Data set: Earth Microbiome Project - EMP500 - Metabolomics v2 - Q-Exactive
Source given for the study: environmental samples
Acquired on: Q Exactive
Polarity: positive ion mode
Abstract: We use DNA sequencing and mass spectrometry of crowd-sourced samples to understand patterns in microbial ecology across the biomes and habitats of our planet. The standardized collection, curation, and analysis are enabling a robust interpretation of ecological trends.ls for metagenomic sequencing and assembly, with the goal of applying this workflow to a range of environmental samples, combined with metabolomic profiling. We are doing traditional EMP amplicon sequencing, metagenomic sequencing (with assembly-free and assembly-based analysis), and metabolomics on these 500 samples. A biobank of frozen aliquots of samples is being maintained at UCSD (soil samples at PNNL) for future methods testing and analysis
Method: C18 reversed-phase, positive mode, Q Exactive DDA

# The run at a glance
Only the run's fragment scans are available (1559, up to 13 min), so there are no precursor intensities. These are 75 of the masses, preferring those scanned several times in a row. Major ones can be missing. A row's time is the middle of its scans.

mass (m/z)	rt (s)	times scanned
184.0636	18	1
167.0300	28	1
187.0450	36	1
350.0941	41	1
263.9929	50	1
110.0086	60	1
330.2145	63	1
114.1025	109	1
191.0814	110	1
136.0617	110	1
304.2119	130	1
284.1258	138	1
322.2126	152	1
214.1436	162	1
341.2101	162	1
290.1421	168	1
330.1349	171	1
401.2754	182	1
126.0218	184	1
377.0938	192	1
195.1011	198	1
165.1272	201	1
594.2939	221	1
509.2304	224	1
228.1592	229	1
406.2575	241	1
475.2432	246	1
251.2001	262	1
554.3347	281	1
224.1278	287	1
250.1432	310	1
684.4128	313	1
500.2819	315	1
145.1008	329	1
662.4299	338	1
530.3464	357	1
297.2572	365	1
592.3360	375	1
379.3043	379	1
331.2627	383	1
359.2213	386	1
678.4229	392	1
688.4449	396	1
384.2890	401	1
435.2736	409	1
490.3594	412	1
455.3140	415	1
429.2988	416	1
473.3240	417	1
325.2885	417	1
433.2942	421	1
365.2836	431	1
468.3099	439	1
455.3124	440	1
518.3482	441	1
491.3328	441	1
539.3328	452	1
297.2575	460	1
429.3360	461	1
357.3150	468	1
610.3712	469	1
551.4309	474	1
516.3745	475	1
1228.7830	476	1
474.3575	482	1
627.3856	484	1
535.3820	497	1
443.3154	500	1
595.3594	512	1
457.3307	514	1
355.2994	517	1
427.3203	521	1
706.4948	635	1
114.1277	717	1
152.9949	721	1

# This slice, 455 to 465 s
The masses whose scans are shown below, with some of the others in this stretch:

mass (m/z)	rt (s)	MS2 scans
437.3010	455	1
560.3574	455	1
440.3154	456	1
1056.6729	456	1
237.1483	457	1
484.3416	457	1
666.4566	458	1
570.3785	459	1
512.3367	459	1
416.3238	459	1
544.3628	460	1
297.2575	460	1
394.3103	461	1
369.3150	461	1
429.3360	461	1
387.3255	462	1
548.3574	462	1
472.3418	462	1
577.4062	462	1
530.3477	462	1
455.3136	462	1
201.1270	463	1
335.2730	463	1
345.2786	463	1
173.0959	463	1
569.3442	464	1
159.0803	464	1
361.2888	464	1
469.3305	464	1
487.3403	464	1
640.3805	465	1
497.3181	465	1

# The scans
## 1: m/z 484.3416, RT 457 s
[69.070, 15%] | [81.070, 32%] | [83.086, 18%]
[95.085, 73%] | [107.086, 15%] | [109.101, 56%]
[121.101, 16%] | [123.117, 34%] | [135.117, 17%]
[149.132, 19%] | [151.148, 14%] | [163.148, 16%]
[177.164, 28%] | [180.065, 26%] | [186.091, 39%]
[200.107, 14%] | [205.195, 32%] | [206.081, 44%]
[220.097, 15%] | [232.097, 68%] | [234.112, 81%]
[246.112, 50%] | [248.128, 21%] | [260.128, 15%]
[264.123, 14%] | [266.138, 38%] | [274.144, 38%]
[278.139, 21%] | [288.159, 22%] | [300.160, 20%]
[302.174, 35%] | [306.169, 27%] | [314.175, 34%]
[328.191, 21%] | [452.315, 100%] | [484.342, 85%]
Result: The ion is C30H46NO4+.

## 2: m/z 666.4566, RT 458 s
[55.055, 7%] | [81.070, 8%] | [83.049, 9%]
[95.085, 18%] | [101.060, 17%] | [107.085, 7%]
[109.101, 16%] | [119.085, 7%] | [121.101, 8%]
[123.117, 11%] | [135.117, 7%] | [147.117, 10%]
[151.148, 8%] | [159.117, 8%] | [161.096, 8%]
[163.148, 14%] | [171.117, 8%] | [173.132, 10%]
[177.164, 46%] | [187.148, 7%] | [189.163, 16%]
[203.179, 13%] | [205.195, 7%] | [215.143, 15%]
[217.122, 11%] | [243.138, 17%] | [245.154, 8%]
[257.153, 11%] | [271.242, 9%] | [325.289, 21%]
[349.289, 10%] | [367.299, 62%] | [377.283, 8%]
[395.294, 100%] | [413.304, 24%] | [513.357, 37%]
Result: Likely formula C37H60O9 ([M+NH4]+, ion C37H64NO9+).

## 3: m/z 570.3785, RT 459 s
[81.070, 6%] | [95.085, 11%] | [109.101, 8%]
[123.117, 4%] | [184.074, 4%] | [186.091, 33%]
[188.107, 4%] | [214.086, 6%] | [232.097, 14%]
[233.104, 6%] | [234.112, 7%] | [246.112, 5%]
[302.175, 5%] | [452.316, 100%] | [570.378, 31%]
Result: Ion formula probably C34H52NO6+.

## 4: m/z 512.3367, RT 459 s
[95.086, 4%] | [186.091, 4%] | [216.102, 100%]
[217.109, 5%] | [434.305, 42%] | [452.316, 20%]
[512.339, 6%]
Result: The ion is C31H46NO5+.

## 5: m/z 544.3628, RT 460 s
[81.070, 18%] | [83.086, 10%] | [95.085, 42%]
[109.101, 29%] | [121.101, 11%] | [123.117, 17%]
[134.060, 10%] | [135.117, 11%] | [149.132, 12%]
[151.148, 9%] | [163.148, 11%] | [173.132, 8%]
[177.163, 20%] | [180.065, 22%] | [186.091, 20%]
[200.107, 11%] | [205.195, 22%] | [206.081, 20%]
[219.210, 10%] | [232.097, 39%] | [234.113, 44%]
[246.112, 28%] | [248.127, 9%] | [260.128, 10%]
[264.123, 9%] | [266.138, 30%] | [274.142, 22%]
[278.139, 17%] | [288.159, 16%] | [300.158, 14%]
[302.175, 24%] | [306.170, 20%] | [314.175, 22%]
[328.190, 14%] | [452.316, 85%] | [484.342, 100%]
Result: Likely formula C32H49NO6 ([M+H]+, ion C32H50NO6+).

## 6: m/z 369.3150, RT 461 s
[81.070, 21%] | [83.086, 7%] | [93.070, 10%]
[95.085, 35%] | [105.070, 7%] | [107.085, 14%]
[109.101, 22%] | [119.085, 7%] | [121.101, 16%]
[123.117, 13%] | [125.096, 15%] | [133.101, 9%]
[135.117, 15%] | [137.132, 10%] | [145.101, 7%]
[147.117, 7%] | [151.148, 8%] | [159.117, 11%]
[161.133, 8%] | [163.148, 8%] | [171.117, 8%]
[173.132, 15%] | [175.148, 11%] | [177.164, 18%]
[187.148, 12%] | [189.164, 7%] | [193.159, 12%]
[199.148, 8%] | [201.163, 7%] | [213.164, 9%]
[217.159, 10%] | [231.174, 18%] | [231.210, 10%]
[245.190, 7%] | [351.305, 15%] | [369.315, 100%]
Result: The ion is C26H41O+.

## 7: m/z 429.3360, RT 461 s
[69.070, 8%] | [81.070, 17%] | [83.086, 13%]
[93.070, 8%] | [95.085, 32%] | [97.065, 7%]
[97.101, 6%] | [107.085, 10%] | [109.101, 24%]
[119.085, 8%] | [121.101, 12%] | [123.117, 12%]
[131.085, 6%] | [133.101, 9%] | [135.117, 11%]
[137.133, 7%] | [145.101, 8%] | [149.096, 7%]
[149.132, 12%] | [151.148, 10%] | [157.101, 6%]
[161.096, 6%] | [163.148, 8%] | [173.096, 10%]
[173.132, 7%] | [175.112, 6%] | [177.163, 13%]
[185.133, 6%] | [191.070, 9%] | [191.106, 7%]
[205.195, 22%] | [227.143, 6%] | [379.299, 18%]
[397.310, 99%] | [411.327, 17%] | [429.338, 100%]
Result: The ion is C28H45O3+.

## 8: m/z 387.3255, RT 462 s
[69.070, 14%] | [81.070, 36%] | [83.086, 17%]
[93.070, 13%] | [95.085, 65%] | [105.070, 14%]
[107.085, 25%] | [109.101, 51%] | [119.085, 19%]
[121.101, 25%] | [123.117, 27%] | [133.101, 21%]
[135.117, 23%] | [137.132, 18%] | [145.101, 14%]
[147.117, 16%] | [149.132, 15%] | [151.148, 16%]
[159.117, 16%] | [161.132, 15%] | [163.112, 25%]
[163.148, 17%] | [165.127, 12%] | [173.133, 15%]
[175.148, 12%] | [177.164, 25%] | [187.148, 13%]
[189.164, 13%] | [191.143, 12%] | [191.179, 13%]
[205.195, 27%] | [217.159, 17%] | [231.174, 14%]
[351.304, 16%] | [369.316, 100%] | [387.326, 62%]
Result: The ion is C26H43O2+.

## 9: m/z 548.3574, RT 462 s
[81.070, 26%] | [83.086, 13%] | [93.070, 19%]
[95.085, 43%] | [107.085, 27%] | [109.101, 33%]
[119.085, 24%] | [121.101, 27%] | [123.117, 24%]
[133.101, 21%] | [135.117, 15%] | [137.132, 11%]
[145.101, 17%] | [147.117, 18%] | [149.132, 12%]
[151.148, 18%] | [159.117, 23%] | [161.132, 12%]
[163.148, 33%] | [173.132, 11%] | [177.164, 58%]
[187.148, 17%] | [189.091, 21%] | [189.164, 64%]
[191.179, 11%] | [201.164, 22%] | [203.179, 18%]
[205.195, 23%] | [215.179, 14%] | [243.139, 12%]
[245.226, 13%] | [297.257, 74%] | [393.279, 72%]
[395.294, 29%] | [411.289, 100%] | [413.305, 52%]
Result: Likely formula C31H46O7 ([M+NH4]+, ion C31H50NO7+).

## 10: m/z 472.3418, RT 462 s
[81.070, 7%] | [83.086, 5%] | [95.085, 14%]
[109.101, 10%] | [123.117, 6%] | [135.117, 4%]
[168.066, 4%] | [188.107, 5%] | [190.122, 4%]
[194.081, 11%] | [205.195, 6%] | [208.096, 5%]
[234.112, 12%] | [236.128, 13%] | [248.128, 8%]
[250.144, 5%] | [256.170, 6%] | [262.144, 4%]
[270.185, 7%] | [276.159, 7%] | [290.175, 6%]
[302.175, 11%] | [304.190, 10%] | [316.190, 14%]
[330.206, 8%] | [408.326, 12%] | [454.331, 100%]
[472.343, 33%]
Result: The ion is C29H46NO4+.

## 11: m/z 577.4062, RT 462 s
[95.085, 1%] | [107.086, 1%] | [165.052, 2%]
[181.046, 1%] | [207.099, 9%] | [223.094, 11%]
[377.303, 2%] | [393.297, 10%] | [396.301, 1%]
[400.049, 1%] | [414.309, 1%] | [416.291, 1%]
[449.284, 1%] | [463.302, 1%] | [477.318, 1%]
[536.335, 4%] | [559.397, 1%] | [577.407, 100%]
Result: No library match. Candidate ion formulas, none certain: C32H58NaO7+, score 0.53. Top candidate: [M+Na]+ of C32H58O7. Mass differences fit H2O to 559.397. By mass alone: 95.085 C7H11+.

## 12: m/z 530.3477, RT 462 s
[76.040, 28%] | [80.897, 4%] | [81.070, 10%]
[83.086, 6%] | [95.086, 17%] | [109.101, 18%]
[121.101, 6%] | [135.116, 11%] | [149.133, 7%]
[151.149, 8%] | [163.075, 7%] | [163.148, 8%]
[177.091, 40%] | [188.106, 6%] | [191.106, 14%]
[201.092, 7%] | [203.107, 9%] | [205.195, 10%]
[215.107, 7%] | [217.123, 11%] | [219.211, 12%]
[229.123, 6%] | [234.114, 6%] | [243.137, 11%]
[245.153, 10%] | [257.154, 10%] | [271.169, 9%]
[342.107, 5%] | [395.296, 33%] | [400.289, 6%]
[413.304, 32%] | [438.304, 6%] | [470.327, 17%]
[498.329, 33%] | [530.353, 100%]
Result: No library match. Formula: undetermined. Mass differences fit C2H4O2 to 470.327. By mass alone: 163.148 C12H19+, 109.101 C8H13+, 95.086 C7H11+, 81.070 C6H9+, 76.040 C2H6NO2+.

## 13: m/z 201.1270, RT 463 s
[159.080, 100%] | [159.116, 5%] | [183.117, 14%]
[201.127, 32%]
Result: The ion is C14H17O+.

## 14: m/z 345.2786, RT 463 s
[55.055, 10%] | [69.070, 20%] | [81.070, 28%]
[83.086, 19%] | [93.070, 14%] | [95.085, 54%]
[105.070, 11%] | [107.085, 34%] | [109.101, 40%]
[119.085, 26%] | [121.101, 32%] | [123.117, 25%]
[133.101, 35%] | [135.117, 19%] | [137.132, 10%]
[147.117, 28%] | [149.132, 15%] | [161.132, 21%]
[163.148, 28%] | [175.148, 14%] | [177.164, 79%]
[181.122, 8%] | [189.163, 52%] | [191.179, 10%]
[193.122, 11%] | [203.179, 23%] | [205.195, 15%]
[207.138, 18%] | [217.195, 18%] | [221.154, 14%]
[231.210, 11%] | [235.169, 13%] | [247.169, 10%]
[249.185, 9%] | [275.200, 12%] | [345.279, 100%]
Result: The ion is C23H37O2+.

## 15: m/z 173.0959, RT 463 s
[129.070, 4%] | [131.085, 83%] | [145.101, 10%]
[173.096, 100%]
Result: The ion is C12H13O+.

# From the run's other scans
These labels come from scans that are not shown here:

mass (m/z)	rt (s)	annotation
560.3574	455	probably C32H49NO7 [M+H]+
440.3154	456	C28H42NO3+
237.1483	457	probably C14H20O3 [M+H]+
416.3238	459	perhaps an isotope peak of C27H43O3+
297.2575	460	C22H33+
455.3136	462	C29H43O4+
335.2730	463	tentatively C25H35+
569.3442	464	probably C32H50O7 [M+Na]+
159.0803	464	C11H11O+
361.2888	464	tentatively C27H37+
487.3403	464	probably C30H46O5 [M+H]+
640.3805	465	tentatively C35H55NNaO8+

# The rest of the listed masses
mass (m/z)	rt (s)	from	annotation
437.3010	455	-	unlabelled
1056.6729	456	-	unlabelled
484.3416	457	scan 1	C30H46NO4+
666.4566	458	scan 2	probably C37H60O9 [M+NH4]+
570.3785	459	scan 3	tentatively C34H52NO6+
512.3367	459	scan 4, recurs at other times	C31H46NO5+ (perhaps background, or a peak's tail)
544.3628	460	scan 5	probably C32H49NO6 [M+H]+
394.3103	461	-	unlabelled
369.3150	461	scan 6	C26H41O+
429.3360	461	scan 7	C28H45O3+
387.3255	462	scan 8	C26H43O2+
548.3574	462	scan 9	probably C31H46O7 [M+NH4]+
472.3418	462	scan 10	C29H46NO4+
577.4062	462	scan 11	unlabelled
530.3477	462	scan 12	unlabelled
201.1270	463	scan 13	C14H17O+
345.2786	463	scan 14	C23H37O2+
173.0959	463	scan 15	C12H13O+
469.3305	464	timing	probably [M+H-H2O]+ of the molecule that gives 487.3403 (C30H46O5)
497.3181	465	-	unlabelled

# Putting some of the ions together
- At 464 s, 2 masses probably come from one molecule, C30H46O5: 487.3403 [M+H]+ and 469.3305 [M+H-H2O]+.